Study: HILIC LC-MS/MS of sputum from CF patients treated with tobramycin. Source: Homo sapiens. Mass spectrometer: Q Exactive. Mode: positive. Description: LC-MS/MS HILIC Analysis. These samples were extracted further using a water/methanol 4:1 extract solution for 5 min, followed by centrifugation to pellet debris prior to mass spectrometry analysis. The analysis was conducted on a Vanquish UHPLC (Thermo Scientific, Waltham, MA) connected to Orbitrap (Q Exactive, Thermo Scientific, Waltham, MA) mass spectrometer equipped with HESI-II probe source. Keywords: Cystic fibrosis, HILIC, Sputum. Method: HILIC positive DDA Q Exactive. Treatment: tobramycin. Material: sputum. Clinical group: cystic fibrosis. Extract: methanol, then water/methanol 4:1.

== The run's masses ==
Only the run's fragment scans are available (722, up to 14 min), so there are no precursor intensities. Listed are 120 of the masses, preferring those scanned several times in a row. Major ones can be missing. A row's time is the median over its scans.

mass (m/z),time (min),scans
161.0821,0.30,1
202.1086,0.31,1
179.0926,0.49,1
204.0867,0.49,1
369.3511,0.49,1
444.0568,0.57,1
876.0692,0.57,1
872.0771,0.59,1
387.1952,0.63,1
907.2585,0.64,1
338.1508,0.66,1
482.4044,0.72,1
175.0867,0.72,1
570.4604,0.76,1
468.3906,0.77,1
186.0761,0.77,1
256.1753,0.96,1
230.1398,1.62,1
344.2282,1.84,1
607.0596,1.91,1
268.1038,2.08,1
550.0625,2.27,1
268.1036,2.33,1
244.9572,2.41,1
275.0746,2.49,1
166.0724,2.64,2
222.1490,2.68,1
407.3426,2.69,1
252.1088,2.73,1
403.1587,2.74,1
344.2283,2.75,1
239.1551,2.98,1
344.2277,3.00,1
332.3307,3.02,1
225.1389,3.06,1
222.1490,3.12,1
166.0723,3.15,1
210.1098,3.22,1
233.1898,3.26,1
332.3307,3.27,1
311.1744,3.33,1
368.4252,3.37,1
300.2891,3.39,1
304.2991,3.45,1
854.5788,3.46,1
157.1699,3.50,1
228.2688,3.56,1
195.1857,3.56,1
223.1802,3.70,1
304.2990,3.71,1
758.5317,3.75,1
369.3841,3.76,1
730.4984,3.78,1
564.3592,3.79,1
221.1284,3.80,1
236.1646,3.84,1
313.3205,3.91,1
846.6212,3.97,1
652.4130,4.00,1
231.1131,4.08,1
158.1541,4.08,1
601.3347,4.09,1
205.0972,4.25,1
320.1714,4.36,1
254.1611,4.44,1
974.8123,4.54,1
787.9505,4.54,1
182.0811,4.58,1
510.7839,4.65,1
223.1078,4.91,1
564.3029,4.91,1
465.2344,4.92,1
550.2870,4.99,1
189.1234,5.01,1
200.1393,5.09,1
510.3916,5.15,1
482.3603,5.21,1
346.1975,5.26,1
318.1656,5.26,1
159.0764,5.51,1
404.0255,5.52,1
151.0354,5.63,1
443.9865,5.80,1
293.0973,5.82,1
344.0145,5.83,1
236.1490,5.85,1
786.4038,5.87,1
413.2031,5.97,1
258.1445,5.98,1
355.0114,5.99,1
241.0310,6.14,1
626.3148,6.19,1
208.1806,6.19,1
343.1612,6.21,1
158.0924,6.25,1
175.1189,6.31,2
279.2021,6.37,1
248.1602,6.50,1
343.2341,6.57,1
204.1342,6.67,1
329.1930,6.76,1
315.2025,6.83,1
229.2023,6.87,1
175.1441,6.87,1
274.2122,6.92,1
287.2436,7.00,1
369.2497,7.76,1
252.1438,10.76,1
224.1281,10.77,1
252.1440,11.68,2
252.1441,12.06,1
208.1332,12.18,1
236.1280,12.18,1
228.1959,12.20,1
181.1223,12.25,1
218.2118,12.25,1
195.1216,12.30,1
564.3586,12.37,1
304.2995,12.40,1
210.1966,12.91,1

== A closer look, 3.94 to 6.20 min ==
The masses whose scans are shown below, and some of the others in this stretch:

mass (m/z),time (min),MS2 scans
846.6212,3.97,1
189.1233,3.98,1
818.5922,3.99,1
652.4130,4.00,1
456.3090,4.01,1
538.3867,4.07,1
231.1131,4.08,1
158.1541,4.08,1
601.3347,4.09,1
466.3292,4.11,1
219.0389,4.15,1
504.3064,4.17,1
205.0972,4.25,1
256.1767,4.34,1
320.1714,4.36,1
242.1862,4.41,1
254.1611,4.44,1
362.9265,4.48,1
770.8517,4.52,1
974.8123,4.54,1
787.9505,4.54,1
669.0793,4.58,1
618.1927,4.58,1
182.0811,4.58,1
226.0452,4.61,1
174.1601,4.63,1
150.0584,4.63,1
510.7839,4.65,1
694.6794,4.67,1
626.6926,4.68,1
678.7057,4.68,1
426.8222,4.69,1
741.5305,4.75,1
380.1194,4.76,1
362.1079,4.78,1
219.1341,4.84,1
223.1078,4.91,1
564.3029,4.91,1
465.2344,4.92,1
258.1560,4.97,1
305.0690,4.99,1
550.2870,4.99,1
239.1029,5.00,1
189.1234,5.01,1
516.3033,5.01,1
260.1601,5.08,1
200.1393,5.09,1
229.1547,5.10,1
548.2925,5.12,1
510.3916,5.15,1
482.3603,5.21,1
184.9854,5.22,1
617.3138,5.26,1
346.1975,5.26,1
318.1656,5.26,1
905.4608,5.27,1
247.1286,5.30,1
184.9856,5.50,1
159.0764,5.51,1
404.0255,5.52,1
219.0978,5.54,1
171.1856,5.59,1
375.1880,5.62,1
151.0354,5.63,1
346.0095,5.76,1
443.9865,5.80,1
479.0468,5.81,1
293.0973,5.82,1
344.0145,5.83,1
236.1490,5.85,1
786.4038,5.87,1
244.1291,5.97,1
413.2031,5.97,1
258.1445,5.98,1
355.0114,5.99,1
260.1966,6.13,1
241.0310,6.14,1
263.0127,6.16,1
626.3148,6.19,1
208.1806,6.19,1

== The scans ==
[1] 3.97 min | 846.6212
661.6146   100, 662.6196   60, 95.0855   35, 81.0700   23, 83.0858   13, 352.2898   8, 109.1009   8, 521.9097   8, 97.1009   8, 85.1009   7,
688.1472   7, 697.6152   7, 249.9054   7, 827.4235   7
phosphatidylserine; PS 40:1; C46H88NO10P; [M+H]+.
Annotated peaks:
- 81.0700 C6H9+
- 83.0858 C6H11+
- 85.1009 C6H13+
- 95.0855 C7H11+
- 97.1009 C7H13+
- 109.1009 C8H13+
- 661.6146 C43H81O4+
- 662.6196 C39H85NO4P+

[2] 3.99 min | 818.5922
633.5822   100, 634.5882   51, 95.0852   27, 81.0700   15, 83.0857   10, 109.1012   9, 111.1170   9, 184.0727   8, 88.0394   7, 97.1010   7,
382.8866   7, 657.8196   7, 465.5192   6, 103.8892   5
Level 3: PS 38:1 | C44H84NO10P | [M+H]+.
Annotated peaks:
- 81.0700 C6H9+
- 83.0857 C6H11+
- 88.0394 C3H6NO2+
- 95.0852 C7H11+
- 97.1010 C7H13+
- 109.1012 C8H13+
- 111.1170 C8H15+
- 633.5822 C41H77O4+
- 634.5882 C37H81NO4P+

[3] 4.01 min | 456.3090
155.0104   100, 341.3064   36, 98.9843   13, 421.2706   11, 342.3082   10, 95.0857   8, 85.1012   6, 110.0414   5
Likely the lipid LPA 18:0 (C21H43O7P, [M+NH4]+). Estimated probability 0.79.
Annotated peaks:
- 85.1012 C6H13+
- 95.0857 C7H11+
- 98.9843 H4O4P+
- 155.0104 C3H8O5P+
- 421.2706 C21H42O6P+

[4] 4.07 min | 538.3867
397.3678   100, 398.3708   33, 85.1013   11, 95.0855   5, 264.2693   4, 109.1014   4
[M+H]+ of LPE 22:0, C27H56NO7P (rule-based lipid annotation).
Annotated peaks:
- 85.1013 C6H13+
- 95.0855 C7H11+
- 397.3678 C25H49O3+

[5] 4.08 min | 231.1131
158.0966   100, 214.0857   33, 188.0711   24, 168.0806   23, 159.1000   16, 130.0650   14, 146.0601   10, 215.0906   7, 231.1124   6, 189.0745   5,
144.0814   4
Level 2: Tetrahydroharman-3-carboxylic acid | C13H14N2O2 | [M+H]+ | CC1NC(C(=O)O)Cc2c1[nH]c1ccccc21. Belongs to Alkaloids and derivatives > Harmala alkaloids.
Annotated peaks:
- 130.0650 C9H8N+ indolylmethyl (quinolinium)
- 144.0814 C10H10N+
- 146.0601 C9H8NO+
- 158.0966 C11H12N+
- 168.0806 C12H10N+
- 188.0711 C11H10NO2+
- 214.0857 C13H12NO2+
- 231.1124 C13H15N2O2+ precursor

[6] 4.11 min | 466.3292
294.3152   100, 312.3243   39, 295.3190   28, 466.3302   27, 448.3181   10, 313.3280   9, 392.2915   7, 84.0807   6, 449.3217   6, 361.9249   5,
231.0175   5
Likely formula C23H48NO6P ([M+H]+, ion C23H49NO6P+). Estimated probability 0.91. Class: Glycerophospholipids. This scan alone may not settle the call.
Annotated peaks:
- 84.0807 C5H10N+
- 294.3152 C20H40N+
- 392.2915 C20H43NO4P+
- 448.3181 C23H47NO5P+
- 466.3302 C23H49NO6P+ precursor

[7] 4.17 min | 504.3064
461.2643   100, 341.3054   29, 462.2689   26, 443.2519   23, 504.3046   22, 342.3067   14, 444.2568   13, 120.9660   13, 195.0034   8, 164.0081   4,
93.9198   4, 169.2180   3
Tentative: LPE 18:0 (C23H48NO7P, [M+Na]+).
Annotated peaks:
- 164.0081 C2H8NNaO4P+
- 195.0034 C3H9NaO6P+
- 341.3054 C21H41O3+
- 443.2519 C21H41NaO6P+
- 461.2643 C21H43NaO7P+
- 504.3046 C23H48NNaO7P+ precursor

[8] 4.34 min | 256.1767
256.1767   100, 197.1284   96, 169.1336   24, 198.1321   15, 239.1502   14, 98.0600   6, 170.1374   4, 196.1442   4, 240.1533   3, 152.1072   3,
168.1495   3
Likely formula C11H21N5O2 ([M+H]+, ion C11H22N5O2+). Estimated probability 0.97. Class: Carboxylic acids and derivatives.
Structure candidates for C11H21N5O2 [M+H]+, most likely first:
- CC(C)C1NC(=O)C(CCCNC(=N)N)NC1=O (in silico) (0.18)
- none of these (0.82)
Annotated peaks:
- 98.0600 C5H8NO+
- 169.1336 C9H17N2O+
- 197.1284 C10H17N2O2+
- 239.1502 C11H19N4O2+
- 256.1767 C11H22N5O2+ precursor

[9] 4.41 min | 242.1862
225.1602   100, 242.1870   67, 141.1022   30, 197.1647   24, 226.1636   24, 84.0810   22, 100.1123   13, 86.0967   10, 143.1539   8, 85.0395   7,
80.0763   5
Likely formula C12H23N3O2 ([M+H]+, ion C12H24N3O2+). Estimated probability 0.72.
Structure candidates for C12H23N3O2 [M+H]+, most likely first:
- 3-(4-aminobutyl)-6-(2-methylpropyl)piperazine-2,5-dione, CC(C)CC1NC(=O)C(CCCCN)NC1=O (0.40)
- 3-(4-aminobutyl)-6-[(2S)-butan-2-yl]piperazine-2,5-dione, CCC(C)C1NC(=O)C(CCCCN)NC1=O (in silico) (0.10)
- none of these (0.50)
Annotated peaks:
- 84.0810 C5H10N+
- 85.0395 C3H5N2O+
- 86.0967 C5H12N+
- 100.1123 C6H14N+
- 141.1022 C7H13N2O+
- 143.1539 C8H19N2+
- 197.1647 C11H21N2O+
- 225.1602 C12H21N2O2+
- 242.1870 C12H24N3O2+ precursor

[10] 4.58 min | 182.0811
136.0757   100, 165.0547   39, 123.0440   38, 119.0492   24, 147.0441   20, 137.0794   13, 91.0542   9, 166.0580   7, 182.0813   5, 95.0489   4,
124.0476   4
[M+H]+ of Tyrosine (C9H11NO3); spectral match. NC(Cc1ccc(O)cc1)C(=O)O. Belongs to Carboxylic acids and derivatives.
Annotated peaks:
- 91.0542 C7H7+
- 95.0489 C6H7O+
- 119.0492 C8H7O+
- 123.0440 C7H7O2+
- 136.0757 C8H10NO+
- 147.0441 C9H7O2+
- 165.0547 C9H9O3+
- 182.0813 C9H12NO3+ precursor

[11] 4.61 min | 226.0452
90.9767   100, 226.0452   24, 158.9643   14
Elutes with scan 10, and together they fit one molecule, C9H11NO3, as [M+H]+ there and [M+2Na-H]+ here. Without that clue: Reads as inorganic or metal-containing ion. Estimated probability 0.65.

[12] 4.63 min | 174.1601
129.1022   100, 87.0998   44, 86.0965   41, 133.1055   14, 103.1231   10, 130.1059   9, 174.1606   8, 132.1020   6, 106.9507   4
Ion formula C8H20N3O+; adduct and structure open. Estimated probability 0.99.
Annotated peaks:
- 86.0965 C5H12N+
- 103.1231 C5H15N2+
- 129.1022 C6H13N2O+
- 174.1606 C8H20N3O+ precursor

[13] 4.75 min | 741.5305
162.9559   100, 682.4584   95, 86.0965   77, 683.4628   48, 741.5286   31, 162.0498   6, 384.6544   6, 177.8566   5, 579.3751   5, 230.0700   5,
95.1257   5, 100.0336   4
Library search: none. Formula: undetermined. Mass differences fit C3H9N to 682.4584. By mass alone: 86.0965 C5H12N+. Possible markers: 86.0965 (leucine or isoleucine immonium).

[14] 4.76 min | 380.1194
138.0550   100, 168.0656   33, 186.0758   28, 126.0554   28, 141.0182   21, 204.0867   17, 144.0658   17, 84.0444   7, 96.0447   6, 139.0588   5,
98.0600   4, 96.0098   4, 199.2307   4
Ion formula C14H22NO11+; adduct and structure open. Estimated probability 0.99. Class: Organooxygen compounds.
Structure candidates, most likely first:
- CC(=O)NC1C(O)OC(CO)C(O)C1OC1OC(C(=O)O)=CC(O)C1O as [M+H]+ (0.47)
- CC(=O)NC1C(O)OC(CO)C(OC2OC(C(=O)O)=CC(O)C2O)C1O as [M+H]+ (0.11)
- CC(=O)NC(C=O)C(OC1OC(C(=O)O)=CC(O)C1O)C(O)C(O)CO as [M+H]+ (0.07)
- CC(=O)NC1C(O)OC(CO)C(OC2OC(C(=O)O)C(O)C(O)C2O)C1O as [M+H-H2O]+ (0.07)
- beta-GlcpA-(1->3)-GalpNAc, CC(=O)NC1C(O)OC(CO)C(O)C1OC1OC(C(=O)O)C(O)C(O)C1O as [M+H-H2O]+ (0.05)
- none of these (0.23)
Annotated peaks:
- 84.0444 C4H6NO+
- 96.0447 C5H6NO+
- 126.0554 C6H8NO2+
- 138.0550 C7H8NO2+
- 141.0182 C6H5O4+
- 144.0658 C6H10NO3+
- 168.0656 C8H10NO3+
- 186.0758 C8H12NO4+
- 204.0867 C8H14NO5+

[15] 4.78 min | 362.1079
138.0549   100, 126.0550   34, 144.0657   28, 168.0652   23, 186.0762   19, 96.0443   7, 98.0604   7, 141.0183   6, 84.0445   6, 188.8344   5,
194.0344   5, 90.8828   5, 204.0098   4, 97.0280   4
Ion formula C14H20NO10+; adduct and structure open. Estimated probability 1.00. Class: Organooxygen compounds.
Annotated peaks:
- 84.0445 C4H6NO+
- 96.0443 C5H6NO+
- 97.0280 C5H5O2+
- 98.0604 C5H8NO+
- 126.0550 C6H8NO2+
- 138.0549 C7H8NO2+
- 141.0183 C6H5O4+
- 144.0657 C6H10NO3+
- 168.0652 C8H10NO3+
- 186.0762 C8H12NO4+

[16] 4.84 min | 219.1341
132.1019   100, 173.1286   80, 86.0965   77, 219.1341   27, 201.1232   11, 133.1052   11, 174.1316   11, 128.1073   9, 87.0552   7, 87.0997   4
C9H18N2O4, [M+H]+: Serylleucine or an isomer (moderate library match). CC(C)CC(NC(=O)C(N)CO)C(=O)O. Belongs to Organic acids and derivatives / Carboxylic acids and derivatives.
Annotated peaks:
- 86.0965 C5H12N+
- 87.0552 C3H7N2O+
- 132.1019 C6H14NO2+
- 173.1286 C8H17N2O2+
- 201.1232 C9H17N2O3+
- 219.1341 C9H19N2O4+ precursor

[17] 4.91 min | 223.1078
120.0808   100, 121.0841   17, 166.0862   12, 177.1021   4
Glycyl-phenylalanine, NCC(=O)NC(Cc1ccccc1)C(=O)O or a close isomer (C11H14N2O3, [M+H]+). Estimated probability 0.91. Class: Carboxylic acids and derivatives.
Annotated peaks:
- 120.0808 C8H10N+
- 166.0862 C9H12NO2+

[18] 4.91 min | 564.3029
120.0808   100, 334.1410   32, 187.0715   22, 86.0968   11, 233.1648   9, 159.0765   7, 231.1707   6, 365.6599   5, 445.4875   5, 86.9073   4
Likely formula C27H41N5O8 ([M+H]+, ion C27H42N5O8+). Estimated probability 0.99.
Annotated peaks:
- 86.0968 C5H12N+
- 120.0808 C8H10N+
- 159.0765 C6H11N2O3+
- 187.0715 C7H11N2O4+
- 231.1707 C11H23N2O3+
- 233.1648 C14H21N2O+
- 334.1410 C18H22O6+•

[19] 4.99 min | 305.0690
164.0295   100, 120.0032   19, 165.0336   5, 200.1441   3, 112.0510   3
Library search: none. Candidate ion formulas, none certain: C12H17O7S+, score 0.77. If right, neutral C12H16O7S, [M+H]+.

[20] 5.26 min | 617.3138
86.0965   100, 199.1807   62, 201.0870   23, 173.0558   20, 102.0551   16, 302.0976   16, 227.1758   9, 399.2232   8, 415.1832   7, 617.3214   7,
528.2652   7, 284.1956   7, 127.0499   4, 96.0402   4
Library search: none. Candidate ion formulas, none certain: C26H45N6O11+, score 0.23. By mass alone: 173.0558 C6H9N2O4+, 102.0551 C4H8NO2+, 86.0965 C5H12N+. Possible markers: 86.0965 (leucine or isoleucine immonium).

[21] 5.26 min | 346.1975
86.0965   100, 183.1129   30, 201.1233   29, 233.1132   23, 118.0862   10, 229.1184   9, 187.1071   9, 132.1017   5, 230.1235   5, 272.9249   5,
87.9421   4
[M+H]+ of C15H27N3O6; a weak lead is Leu-Asp-Val, CC(C)CC(N)C(=O)NC(CC(=O)O)C(=O)NC(C(=O)O)C(C)C or something close to it. Estimated probability 0.51.
Structure candidates for C15H27N3O6 [M+H]+, most likely first:
- Leu-Asp-Val, CC(C)CC(N)C(=O)NC(CC(=O)O)C(=O)NC(C(=O)O)C(C)C (0.22)
- Ile-Asp-Val, CCC(C)C(N)C(=O)NC(CC(=O)O)C(=O)NC(C(=O)O)C(C)C (0.04)
- none of these (0.74)
Annotated peaks:
- 86.0965 C5H12N+
- 118.0862 C5H12NO2+
- 132.1017 C6H14NO2+
- 183.1129 C9H15N2O2+
- 187.1071 C8H15N2O3+
- 201.1233 C9H17N2O3+
- 229.1184 C10H17N2O4+
- 233.1132 C9H17N2O5+

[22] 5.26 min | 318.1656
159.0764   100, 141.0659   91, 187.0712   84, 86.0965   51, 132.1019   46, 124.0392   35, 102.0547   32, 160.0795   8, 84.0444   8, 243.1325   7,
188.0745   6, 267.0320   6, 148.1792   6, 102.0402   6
[M+H]+ of C13H23N3O6; a weak lead is Gly-Glu-Leu, CC(C)CC(NC(=O)C(CCC(=O)O)NC(=O)CN)C(=O)O or something close to it. Estimated probability 0.51. Class: Carboxylic acids and derivatives.
Structure candidates for C13H23N3O6 [M+H]+, most likely first:
- Gly-Glu-Leu, CC(C)CC(NC(=O)C(CCC(=O)O)NC(=O)CN)C(=O)O (0.33)
- Gly-Glu-Ile, CCC(C)C(NC(=O)C(CCC(=O)O)NC(=O)CN)C(=O)O (0.09)
- none of these (0.58)
Annotated peaks:
- 84.0444 C4H6NO+
- 86.0965 C5H12N+
- 102.0547 C4H8NO2+
- 124.0392 C6H6NO2+
- 132.1019 C6H14NO2+
- 141.0659 C6H9N2O2+
- 159.0764 C6H11N2O3+
- 187.0712 C7H11N2O4+

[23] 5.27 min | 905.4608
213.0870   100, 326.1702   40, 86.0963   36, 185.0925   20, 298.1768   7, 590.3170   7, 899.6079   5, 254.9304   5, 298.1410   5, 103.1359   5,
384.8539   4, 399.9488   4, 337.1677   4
Likely formula C42H64N8O14 ([M+H]+, ion C42H65N8O14+). Estimated probability 0.72.
Annotated peaks:
- 86.0963 C5H12N+
- 185.0925 C8H13N2O3+
- 213.0870 C9H13N2O4+
- 298.1410 C14H16N7O+
- 326.1702 C15H24N3O5+

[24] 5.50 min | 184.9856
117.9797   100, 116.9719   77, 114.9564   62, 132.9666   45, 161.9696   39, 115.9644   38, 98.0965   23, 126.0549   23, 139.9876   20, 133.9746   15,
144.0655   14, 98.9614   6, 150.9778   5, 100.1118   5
Reads as inorganic or metal-containing ion. Estimated probability 0.80.

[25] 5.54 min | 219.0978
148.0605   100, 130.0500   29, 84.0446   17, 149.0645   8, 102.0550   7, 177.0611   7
[M+H]+ of C8H14N2O5; probably Alanine glutamate, CC(N)C(=O)NC(CCC(=O)O)C(=O)O or a near isomer. Estimated probability 0.81. Class: Carboxylic acids and derivatives.
Annotated peaks:
- 84.0446 C4H6NO+
- 102.0550 C4H8NO2+
- 130.0500 C5H8NO3+
- 148.0605 C5H10NO4+

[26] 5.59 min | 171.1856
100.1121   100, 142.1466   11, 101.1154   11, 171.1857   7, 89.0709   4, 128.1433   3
Likely formula C10H22N2 ([M+H]+, ion C10H23N2+). Estimated probability 0.88.
Annotated peaks:
- 100.1121 C6H14N+
- 171.1857 C10H23N2+ precursor

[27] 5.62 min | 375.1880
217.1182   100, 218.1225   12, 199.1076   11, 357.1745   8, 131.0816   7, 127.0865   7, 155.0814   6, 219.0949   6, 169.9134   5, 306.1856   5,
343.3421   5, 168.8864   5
Likely formula C15H26N4O7 ([M+H]+, ion C15H27N4O7+). Estimated probability 0.87.
Structure candidates for C15H26N4O7 [M+H]+, most likely first:
- CC(O)C(NC(=O)C1CCCN1C(=O)C(NC(=O)CN)C(C)O)C(=O)O (in silico) (0.07)
- CC(O)C(N)C(=O)NCC(=O)N1CCCC1C(=O)NC(C(=O)O)C(C)O (in silico) (0.04)
- none of these (0.89)
Annotated peaks:
- 127.0865 C6H11N2O+
- 131.0816 C5H11N2O2+
- 155.0814 C7H11N2O2+
- 199.1076 C9H15N2O3+
- 217.1182 C9H17N2O4+

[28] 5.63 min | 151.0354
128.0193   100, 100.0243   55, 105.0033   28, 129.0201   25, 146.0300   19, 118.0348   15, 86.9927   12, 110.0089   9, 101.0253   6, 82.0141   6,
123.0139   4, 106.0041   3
Reads as magnesium adduct ion (MgC5H7N2O2+). Estimated probability 0.79.

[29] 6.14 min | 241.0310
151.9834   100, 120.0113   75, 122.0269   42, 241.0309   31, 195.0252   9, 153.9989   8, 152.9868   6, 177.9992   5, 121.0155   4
C6H12N2O4S2, seen as [M+H]+. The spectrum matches Cystine, NC(CSSCC(N)C(=O)O)C(=O)O (MSI level 2).
Annotated peaks:
- 120.0113 C3H6NO2S+
- 122.0269 C3H8NO2S+
- 151.9834 C3H6NO2S2+
- 153.9989 C3H8NO2S2+
- 177.9992 C5H8NO2S2+
- 195.0252 C5H11N2O2S2+
- 241.0309 C6H13N2O4S2+ precursor

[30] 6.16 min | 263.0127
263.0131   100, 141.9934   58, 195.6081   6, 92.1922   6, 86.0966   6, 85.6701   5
Elutes with scan 29, and the two masses fit one molecule, C6H12N2O4S2, as [M+H]+ there and [M+Na]+ here. [M+Na]+ of C6H12N2O4S2, probably Cystine, NC(CSSCC(N)C(=O)O)C(=O)O. Estimated probability 0.85. Class: Carboxylic acids and derivatives. This ion alone may not settle the call.
Annotated peaks:
- 86.0966 C5H12N+
- 141.9934 C3H5NNaO2S+
- 263.0131 C6H12N2NaO4S2+ precursor

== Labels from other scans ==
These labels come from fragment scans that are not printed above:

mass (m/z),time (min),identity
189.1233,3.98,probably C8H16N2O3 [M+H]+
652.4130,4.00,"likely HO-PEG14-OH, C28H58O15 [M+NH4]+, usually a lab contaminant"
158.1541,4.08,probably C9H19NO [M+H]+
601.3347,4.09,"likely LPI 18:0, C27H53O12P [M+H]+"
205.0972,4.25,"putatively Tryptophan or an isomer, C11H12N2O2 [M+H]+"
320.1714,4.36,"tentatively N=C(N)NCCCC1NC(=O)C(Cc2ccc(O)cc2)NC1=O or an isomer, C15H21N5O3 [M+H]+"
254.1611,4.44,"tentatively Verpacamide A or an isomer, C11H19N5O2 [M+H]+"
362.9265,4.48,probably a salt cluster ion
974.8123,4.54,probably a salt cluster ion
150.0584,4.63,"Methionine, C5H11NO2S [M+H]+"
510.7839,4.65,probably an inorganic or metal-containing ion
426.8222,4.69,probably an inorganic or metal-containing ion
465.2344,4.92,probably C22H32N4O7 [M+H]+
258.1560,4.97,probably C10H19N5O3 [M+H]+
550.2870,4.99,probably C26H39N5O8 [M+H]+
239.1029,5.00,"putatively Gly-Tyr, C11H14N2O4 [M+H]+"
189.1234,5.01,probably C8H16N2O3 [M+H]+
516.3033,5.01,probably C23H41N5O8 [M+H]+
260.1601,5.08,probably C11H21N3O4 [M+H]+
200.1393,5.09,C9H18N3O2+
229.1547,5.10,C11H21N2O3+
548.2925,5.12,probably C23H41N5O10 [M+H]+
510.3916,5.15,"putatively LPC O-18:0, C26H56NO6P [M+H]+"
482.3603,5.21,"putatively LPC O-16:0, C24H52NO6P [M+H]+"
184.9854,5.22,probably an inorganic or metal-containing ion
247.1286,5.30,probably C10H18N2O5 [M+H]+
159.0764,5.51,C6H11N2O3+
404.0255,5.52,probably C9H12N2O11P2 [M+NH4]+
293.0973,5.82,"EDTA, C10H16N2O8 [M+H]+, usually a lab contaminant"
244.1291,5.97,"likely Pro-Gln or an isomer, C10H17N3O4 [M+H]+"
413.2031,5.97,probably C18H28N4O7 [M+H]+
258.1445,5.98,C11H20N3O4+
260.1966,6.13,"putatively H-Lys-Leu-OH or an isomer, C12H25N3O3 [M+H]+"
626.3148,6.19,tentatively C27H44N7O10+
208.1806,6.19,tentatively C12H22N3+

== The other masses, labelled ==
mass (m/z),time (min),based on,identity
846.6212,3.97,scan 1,"PS 40:1, C46H88NO10P [M+H]+"
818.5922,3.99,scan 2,"PS 38:1, C44H84NO10P [M+H]+"
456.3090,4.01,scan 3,"likely LPA 18:0, C21H43O7P [M+NH4]+"
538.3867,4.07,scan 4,"LPE 22:0, C27H56NO7P [M+H]+"
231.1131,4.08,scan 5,"putatively Tetrahydroharman-3-carboxylic acid, C13H14N2O2 [M+H]+"
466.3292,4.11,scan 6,probably C23H48NO6P [M+H]+
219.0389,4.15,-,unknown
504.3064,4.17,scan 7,"tentatively LPE 18:0 or an isomer, C23H48NO7P [M+Na]+"
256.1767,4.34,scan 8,probably C11H21N5O2 [M+H]+
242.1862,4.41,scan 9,probably C12H23N3O2 [M+H]+
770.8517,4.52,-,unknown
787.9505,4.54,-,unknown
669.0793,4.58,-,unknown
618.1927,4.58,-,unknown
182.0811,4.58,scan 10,"putatively Tyrosine, C9H11NO3 [M+H]+"
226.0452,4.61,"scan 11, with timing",probably [M+2Na-H]+ of the molecule that gives 182.0811 (putatively Tyrosine)
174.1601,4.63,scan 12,C8H20N3O+
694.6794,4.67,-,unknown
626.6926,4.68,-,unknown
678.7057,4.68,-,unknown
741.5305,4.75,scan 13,unknown
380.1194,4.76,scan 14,C14H22NO11+
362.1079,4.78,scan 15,C14H20NO10+
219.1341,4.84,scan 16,"tentatively Serylleucine or an isomer, C9H18N2O4 [M+H]+"
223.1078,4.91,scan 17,"Glycyl-phenylalanine or an isomer, C11H14N2O3 [M+H]+"
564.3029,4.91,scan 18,probably C27H41N5O8 [M+H]+
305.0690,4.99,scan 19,unknown
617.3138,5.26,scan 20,unknown
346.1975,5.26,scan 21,"tentatively Leu-Asp-Val or an isomer, C15H27N3O6 [M+H]+"
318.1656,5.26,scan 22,"tentatively Gly-Glu-Leu or an isomer, C13H23N3O6 [M+H]+"
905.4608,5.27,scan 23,probably C42H64N8O14 [M+H]+
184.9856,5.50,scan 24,probably an inorganic or metal-containing ion
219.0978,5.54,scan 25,"likely Alanine glutamate or an isomer, C8H14N2O5 [M+H]+"
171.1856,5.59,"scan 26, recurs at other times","probably C10H22N2 [M+H]+ (perhaps background, or a peak's tail)"
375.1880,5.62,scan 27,probably C15H26N4O7 [M+H]+
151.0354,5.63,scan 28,probably a magnesium adduct ion
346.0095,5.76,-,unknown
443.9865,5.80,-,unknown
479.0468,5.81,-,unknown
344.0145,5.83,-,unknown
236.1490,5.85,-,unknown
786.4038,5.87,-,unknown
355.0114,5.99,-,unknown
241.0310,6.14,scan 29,"putatively Cystine, C6H12N2O4S2 [M+H]+"
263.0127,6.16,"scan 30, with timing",probably [M+Na]+ of the molecule that gives 241.0310 (putatively Cystine)

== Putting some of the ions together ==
- At 4.58 min, 2 masses probably come from one molecule, putatively Tyrosine (C9H11NO3): 182.0811 [M+H]+ and 226.0452 [M+2Na-H]+.
- At 6.14 min, 2 masses probably come from one molecule, putatively Cystine (C6H12N2O4S2): 241.0310 [M+H]+ and 263.0127 [M+Na]+.